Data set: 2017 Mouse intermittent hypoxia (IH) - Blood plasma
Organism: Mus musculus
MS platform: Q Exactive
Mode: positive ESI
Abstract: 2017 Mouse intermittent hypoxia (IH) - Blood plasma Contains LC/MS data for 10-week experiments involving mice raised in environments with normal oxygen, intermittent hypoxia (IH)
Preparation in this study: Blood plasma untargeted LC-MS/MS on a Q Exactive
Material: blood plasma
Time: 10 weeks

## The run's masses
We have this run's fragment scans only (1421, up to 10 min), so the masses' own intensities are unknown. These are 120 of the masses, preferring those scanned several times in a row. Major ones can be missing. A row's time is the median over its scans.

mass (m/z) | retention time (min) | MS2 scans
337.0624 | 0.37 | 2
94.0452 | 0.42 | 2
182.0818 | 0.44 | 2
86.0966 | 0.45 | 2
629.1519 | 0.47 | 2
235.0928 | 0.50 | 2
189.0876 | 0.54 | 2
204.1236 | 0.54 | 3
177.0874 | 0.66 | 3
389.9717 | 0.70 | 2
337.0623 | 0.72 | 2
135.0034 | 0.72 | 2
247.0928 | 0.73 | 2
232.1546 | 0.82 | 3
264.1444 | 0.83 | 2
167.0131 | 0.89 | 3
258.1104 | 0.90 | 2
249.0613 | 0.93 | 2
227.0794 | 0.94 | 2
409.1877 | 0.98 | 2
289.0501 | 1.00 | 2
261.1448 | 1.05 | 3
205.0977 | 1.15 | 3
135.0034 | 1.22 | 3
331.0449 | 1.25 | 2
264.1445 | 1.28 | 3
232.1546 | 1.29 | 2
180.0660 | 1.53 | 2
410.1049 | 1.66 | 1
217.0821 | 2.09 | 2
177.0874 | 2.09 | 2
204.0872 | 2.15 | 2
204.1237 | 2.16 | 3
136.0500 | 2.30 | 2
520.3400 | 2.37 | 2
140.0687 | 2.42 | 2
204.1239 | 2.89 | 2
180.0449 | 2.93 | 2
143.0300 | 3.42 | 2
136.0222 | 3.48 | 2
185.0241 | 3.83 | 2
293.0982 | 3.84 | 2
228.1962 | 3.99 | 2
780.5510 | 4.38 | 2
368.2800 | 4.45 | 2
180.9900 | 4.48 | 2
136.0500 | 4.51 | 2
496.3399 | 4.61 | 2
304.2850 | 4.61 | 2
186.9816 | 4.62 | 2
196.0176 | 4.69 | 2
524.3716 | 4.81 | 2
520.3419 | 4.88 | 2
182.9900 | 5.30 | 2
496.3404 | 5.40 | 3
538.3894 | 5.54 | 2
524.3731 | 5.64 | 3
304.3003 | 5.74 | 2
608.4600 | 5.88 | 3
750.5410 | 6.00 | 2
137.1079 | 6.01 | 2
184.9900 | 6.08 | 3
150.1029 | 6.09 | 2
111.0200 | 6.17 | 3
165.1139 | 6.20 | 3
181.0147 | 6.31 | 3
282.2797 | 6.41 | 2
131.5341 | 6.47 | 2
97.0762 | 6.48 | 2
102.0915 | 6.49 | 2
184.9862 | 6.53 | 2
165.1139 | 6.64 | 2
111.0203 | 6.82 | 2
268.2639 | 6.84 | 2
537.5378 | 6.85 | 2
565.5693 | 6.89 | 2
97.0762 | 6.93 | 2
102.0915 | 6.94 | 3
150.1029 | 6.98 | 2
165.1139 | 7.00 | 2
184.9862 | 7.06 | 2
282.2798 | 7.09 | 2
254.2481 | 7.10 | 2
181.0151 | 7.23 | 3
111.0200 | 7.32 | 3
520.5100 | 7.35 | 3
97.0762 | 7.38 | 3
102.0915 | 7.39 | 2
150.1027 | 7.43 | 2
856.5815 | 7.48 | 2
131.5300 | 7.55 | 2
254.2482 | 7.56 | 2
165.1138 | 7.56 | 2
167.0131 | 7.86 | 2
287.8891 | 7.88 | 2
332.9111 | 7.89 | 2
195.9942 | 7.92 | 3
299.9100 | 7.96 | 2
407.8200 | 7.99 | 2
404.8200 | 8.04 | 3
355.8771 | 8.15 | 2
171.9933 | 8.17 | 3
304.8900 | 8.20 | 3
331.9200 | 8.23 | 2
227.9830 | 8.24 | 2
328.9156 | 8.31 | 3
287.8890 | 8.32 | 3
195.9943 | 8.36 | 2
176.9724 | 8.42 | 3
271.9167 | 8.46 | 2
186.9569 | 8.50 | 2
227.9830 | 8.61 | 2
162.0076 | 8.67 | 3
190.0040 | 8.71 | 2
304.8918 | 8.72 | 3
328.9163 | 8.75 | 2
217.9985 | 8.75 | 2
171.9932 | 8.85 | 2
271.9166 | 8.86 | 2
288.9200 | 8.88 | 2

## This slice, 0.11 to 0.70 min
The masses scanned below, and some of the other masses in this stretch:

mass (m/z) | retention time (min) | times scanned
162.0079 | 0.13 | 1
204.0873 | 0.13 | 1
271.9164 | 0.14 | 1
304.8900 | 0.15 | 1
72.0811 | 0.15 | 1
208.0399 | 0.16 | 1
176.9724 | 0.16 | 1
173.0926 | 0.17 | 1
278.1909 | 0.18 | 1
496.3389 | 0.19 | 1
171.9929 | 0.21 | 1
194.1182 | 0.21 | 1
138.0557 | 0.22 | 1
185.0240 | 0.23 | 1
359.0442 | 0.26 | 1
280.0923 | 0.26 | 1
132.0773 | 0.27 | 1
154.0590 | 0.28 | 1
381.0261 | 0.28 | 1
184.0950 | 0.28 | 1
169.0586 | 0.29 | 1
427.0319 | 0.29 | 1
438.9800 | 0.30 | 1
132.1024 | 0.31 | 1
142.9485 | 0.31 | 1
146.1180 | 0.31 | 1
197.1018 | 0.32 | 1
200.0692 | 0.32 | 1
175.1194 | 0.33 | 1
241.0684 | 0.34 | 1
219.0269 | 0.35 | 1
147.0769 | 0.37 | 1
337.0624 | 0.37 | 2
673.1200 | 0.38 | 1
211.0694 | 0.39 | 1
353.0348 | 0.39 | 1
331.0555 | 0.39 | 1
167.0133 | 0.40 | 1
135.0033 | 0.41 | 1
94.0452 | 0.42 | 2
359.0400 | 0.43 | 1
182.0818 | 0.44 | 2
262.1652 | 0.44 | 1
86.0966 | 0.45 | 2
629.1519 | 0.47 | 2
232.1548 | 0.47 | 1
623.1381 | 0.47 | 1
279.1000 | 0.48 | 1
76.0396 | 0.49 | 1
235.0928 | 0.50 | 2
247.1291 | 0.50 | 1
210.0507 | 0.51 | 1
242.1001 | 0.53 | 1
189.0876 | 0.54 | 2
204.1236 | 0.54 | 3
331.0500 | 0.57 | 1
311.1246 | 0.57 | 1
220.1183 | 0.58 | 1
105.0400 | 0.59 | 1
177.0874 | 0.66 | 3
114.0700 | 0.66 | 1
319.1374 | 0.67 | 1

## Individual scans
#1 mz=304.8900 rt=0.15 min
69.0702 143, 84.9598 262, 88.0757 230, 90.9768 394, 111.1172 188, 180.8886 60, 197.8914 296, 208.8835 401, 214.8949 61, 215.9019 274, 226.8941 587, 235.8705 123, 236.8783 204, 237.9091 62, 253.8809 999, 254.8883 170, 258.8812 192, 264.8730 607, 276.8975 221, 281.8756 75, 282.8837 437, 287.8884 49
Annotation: Reads as inorganic or metal-containing ion. Estimated probability 0.80.

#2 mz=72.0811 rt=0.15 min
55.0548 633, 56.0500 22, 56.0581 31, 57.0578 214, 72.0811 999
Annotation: C4H10N+; most likely C4H9N as [M+H]+. No structure assigned. Estimated probability 0.87.
Assigned peaks:
- 72.0811 = precursor
- 55.0548 = C4H7+ (loss of NH3)

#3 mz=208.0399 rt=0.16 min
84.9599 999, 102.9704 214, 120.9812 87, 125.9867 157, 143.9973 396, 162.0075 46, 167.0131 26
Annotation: Likely calcium adduct ion: CaC7H10N3O2+. Estimated probability 0.80.

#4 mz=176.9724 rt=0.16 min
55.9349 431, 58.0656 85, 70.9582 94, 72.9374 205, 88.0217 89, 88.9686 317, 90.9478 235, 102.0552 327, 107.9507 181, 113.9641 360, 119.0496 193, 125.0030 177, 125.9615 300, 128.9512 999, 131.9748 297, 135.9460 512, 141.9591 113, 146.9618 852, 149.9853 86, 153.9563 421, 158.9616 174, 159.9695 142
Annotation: Reads as inorganic or metal-containing ion. Estimated probability 0.80.

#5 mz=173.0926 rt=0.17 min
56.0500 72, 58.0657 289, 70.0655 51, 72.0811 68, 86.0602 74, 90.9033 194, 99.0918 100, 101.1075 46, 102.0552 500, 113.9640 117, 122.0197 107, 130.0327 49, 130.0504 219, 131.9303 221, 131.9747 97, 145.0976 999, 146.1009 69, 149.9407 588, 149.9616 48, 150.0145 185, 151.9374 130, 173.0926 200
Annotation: Best ion formula, uncertain: C7H13N2O3+. Estimated probability 0.71.
Assigned peaks:
- 173.0926 = precursor
- 145.0976 = C6H13N2O2+ (loss of CO)
- 130.0504 = C5H8NO3+ (loss of C2H5N)
- 102.0552 = C4H8NO2+ (loss of C3H5NO)
- 101.1075 = C5H13N2+ (loss of C2O3)
- 99.0918 = C5H11N2+ (loss of C2H2O3)
- 86.0602 = C4H8NO+ (loss of C3H5NO2)
- 72.0811 = C4H10N+
- 70.0655 = C4H8N+
- 58.0657 = C3H8N+
- 56.0500 = C3H6N+

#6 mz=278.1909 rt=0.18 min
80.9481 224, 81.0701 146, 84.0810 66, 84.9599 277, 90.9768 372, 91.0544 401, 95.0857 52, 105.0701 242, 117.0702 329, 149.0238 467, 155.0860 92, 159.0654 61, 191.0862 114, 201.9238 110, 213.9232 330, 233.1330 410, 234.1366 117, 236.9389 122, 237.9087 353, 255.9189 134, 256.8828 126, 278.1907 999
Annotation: The ion is C20H24N+.

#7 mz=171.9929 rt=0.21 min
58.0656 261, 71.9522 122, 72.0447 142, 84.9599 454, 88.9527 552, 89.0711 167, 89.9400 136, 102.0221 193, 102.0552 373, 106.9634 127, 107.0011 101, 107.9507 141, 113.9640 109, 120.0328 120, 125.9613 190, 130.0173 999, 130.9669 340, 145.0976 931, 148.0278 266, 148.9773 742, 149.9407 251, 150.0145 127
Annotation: Reads as inorganic or metal-containing ion. This scan alone may not settle the call. Estimated probability 0.78.

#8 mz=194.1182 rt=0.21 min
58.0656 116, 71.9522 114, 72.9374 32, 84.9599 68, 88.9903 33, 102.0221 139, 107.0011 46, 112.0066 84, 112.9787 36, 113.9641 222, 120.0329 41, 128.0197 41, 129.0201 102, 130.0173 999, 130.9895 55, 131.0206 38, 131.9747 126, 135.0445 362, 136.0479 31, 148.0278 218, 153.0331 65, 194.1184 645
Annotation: Best ion formula, uncertain: C11H16NO2+. Some main peaks are unassigned, so the spectrum may be mixed.

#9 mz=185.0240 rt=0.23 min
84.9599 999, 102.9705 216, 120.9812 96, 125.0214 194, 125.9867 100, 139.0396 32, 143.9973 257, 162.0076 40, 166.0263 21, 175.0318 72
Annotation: Likely calcium adduct ion: CaC5H9N2O3+. Estimated probability 0.93.

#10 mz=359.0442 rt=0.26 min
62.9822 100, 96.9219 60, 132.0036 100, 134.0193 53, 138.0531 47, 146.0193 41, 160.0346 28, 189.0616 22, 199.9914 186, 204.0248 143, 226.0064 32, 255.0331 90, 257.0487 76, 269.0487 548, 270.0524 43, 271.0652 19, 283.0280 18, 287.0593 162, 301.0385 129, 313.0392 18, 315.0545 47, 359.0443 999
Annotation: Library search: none. Ranked ion formulas (unconfirmed): C15H11N4O5S+, score 0.09.

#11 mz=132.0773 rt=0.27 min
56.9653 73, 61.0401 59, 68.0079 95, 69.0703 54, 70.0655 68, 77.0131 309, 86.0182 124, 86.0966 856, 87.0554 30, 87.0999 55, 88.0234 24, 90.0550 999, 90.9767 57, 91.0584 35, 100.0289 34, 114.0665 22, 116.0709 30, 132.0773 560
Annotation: Creatine, CN(CC(=O)O)C(=N)N; C4H9N3O2, [M+H]+. No standard was run.

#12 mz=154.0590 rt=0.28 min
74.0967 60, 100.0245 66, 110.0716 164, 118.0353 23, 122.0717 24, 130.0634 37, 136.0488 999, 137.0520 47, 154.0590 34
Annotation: Elutes with scan 11, and the two masses fit one molecule, C4H9N3O2, as [M+H]+ there and [M+Na]+ here. Likely Creatine, CN(CC(=O)O)C(=N)N (C4H9N3O2, [M+Na]+). Estimated probability 0.89. Class: Carboxylic acids and derivatives. This ion alone may not settle the call.
Assigned peaks:
- 154.0590 = precursor
- 136.0488 = C4H7N3NaO+ (loss of H2O)

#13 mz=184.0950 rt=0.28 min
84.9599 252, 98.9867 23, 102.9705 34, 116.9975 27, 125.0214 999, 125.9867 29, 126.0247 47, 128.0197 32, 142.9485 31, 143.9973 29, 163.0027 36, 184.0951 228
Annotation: C7H15NNaO3+; most likely C7H15NO3 as [M+Na]+. No structure assigned. This ion alone may not settle the call. Estimated probability 0.83.
Assigned peaks:
- 184.0951 = precursor
- 125.0214 = C4H6NaO3+ (loss of C3H9N)

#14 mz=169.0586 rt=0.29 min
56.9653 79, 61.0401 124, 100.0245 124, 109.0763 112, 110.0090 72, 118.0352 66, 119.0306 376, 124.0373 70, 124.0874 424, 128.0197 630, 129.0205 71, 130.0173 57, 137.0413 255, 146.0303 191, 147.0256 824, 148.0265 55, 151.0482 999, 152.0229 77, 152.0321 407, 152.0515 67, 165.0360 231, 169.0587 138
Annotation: Likely Glutamine, NC(=O)CCC(N)C(=O)O (C5H10N2O3, [M+Na]+).

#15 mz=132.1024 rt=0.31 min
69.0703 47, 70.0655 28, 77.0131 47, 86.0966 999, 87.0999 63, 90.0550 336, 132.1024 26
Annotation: [M+H]+ of C6H13NO2; a weak lead is Leucine, CC(C)CC(N)C(=O)O or something close to it. Estimated probability 0.55.
Assigned peaks:
- 132.1024 = precursor
- 90.0550 = C3H8NO2+ (loss of C3H6)
- 86.0966 = C5H12N+ (loss of CH2O2)
- 69.0703 = C5H9+ (loss of CH5NO2)

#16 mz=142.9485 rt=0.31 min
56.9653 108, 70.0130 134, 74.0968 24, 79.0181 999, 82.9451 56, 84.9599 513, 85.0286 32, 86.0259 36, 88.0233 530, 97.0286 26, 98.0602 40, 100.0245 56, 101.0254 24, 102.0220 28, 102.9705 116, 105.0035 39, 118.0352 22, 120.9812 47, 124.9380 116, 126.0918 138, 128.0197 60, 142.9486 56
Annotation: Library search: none. No confident formula. Neutral losses: H2O to 124.9380.

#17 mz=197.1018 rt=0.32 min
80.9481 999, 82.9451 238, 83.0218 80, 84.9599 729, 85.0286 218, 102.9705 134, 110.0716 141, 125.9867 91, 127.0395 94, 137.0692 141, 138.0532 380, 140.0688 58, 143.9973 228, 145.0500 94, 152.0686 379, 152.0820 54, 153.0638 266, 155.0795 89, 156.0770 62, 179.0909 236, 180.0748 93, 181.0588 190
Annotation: C6H14N4NaO2+; most likely C6H14N4O2 as [M+Na]+. No structure assigned. Some main peaks are unassigned, so the spectrum may be mixed.

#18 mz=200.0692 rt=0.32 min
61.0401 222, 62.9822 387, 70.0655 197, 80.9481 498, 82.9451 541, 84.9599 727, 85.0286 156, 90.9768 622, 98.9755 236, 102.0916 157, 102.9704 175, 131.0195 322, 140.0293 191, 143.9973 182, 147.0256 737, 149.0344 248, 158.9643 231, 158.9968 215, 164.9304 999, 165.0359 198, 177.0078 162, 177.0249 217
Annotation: Comes out with scan 13, and together they fit one molecule, C7H15NO3, as [M+Na]+ there and [M+K]+ here. The ion is then C7H15KNO3+.

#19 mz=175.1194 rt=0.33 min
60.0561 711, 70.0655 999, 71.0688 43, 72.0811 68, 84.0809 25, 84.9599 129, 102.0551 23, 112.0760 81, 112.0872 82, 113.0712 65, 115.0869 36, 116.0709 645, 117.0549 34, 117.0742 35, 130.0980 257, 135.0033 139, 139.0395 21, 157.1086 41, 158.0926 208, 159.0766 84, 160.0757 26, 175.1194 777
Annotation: Elutes with scan 17, and together they fit one molecule, C6H14N4O2, as [M+Na]+ there and [M+H]+ here. Neutral formula C6H14N4O2 ([M+H]+); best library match Arginine, SMILES N=C(N)NCCCC(N)C(=O)O.
Assigned peaks:
- 175.1194 = precursor
- 158.0926 = C6H12N3O2+ (loss of NH3)
- 157.1086 = C6H13N4O+ (loss of H2O)
- 130.0980 = C5H12N3O+ (loss of CH3NO)
- 116.0709 = C5H10NO2+ (loss of CH5N3)
- 115.0869 = C5H11N2O+ (loss of CH4N2O)
- 113.0712 = C5H9N2O+ (loss of CH6N2O)
- 112.0872 = C5H10N3+ (loss of CH5NO2)
- 72.0811 = C4H10N+
- 70.0655 = C4H8N+

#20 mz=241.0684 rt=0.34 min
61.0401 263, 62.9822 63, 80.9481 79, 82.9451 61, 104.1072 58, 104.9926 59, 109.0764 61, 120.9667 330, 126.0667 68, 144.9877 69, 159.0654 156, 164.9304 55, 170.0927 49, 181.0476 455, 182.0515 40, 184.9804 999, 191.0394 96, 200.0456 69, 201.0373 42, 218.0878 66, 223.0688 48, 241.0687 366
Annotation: Best ion formula, uncertain: C9H14NaO6+.

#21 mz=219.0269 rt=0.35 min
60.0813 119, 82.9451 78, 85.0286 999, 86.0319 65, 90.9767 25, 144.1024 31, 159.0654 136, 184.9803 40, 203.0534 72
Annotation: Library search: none. No confident formula. Small ions: 85.0286 C4H5O2+. Often a marker: 85.0286 (the acylcarnitine marker); isomers are possible.

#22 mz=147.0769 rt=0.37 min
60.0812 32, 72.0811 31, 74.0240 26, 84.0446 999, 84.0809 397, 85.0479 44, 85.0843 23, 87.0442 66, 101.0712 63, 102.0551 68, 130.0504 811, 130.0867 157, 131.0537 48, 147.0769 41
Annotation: Comes out with scan 14, and together they fit one molecule, C5H10N2O3, as [M+Na]+ there and [M+H]+ here. [M+H]+ of Glutamine (C5H10N2O3); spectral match. NC(=O)CCC(N)C(=O)O.
Assigned peaks:
- 147.0769 = precursor
- 130.0504 = C5H8NO3+ (loss of NH3)
- 102.0551 = C4H8NO2+ (loss of CH3NO)
- 101.0712 = C4H9N2O+ (loss of CH2O2)
- 84.0446 = C4H6NO+ (loss of CH5NO2)

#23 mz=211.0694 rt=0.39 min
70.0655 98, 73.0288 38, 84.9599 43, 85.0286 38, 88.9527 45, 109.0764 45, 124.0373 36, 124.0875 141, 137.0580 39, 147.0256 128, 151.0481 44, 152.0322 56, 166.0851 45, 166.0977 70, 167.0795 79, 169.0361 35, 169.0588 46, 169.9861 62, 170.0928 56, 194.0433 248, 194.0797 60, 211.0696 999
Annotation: C7H12N2NaO4+; most likely C7H12N2O4 as [M+Na]+. No structure assigned.

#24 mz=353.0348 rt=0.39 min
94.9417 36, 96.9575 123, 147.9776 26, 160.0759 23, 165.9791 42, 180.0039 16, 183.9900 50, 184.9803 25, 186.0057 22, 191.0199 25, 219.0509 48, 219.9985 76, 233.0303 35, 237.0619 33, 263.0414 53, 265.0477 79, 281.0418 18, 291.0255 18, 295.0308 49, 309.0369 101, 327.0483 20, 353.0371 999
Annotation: Reads as metal adduct ion. Estimated probability 0.65.

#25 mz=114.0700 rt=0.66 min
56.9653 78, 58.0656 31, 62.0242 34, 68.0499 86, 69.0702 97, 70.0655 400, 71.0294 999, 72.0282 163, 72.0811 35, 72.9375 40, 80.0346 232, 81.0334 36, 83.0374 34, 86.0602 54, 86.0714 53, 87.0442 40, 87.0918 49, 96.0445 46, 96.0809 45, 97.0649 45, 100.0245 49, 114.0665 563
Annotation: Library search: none. No confident formula.

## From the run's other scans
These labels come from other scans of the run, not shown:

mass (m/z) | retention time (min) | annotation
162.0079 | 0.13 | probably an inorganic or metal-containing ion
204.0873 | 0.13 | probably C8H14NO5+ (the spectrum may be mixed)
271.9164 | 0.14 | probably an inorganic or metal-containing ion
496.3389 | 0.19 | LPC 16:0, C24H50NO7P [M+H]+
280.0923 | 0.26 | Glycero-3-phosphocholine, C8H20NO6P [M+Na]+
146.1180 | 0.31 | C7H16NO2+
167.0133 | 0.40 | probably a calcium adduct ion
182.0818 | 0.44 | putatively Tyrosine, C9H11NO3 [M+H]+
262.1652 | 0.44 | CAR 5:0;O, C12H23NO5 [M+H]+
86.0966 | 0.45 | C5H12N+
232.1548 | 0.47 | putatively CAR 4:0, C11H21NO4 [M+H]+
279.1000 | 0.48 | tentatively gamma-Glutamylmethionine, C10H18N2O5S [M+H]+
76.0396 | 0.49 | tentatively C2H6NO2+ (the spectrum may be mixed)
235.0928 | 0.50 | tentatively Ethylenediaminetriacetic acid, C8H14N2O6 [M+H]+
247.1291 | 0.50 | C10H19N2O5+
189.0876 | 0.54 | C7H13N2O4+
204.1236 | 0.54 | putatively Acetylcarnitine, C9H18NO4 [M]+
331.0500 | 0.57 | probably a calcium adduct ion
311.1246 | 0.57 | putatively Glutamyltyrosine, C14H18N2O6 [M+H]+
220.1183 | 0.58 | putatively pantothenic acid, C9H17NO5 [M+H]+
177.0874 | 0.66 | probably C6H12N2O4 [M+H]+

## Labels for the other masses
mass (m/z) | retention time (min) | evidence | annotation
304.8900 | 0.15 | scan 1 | probably an inorganic or metal-containing ion
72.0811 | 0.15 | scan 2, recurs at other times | probably C4H9N [M+H]+ (perhaps background, or a peak's tail)
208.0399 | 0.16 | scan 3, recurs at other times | probably a calcium adduct ion (perhaps background, or a peak's tail)
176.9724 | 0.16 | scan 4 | probably an inorganic or metal-containing ion
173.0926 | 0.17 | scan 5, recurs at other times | tentatively C7H13N2O3+ (perhaps background, or a peak's tail)
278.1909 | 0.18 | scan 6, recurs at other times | probably C20H24N+ (perhaps background, or a peak's tail)
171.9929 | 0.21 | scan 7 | probably an inorganic or metal-containing ion
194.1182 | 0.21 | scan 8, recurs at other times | tentatively C11H16NO2+ (the spectrum may be mixed) (perhaps background, or a peak's tail)
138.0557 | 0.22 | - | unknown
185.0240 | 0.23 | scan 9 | probably a calcium adduct ion
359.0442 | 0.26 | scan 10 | unknown
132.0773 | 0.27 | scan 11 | likely Creatine, C4H9N3O2 [M+H]+
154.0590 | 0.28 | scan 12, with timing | probably [M+Na]+ of the molecule that gives 132.0773 (likely Creatine)
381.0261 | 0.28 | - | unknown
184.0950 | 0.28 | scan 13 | probably C7H15NO3 [M+Na]+
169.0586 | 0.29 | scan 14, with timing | probably [M+Na]+ of the molecule that gives 147.0769 (putatively Glutamine)
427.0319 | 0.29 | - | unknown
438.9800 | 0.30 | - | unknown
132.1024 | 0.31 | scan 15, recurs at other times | tentatively Leucine or an isomer, C6H13NO2 [M+H]+ (perhaps background, or a peak's tail)
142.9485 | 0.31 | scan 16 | unknown
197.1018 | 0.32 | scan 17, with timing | probably [M+Na]+ of the molecule that gives 175.1194 (putatively Arginine)
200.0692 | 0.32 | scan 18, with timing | probably [M+K]+ of the molecule that gives 184.0950 (C7H15NO3)
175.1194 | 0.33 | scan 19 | putatively Arginine, C6H14N4O2 [M+H]+
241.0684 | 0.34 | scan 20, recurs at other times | tentatively C9H14NaO6+ (perhaps background, or a peak's tail)
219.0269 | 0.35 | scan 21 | unknown
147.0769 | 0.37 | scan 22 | putatively Glutamine, C5H10N2O3 [M+H]+
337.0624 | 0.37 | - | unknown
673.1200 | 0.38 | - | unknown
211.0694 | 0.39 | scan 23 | probably C7H12N2O4 [M+Na]+
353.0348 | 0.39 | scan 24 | probably a metal adduct ion
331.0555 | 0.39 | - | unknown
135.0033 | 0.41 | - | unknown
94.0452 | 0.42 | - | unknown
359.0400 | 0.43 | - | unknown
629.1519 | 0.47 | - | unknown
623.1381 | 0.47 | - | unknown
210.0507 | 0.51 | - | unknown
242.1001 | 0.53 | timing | probably [M+Na]+ of the molecule that gives 220.1183 (putatively pantothenic acid)
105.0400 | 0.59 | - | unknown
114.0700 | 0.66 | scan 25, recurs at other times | unknown (perhaps background, or a peak's tail)
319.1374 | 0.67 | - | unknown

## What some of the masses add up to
- At 0.27 min, 2 masses probably come from one molecule, likely Creatine (C4H9N3O2): 132.0773 [M+H]+ and 154.0590 [M+Na]+.
- At 0.28 min, 2 masses probably come from one molecule, C7H15NO3: 184.0950 [M+Na]+ and 200.0692 [M+K]+.
- At 0.33 min, 2 masses probably come from one molecule, putatively Arginine (C6H14N4O2): 175.1194 [M+H]+ and 197.1018 [M+Na]+.
- At 0.37 min, 2 masses probably come from one molecule, putatively Glutamine (C5H10N2O3): 147.0769 [M+H]+ and 169.0586 [M+Na]+.
- At 0.58 min, 2 masses probably come from one molecule, putatively pantothenic acid (C9H17NO5): 220.1183 [M+H]+ and 242.1001 [M+Na]+.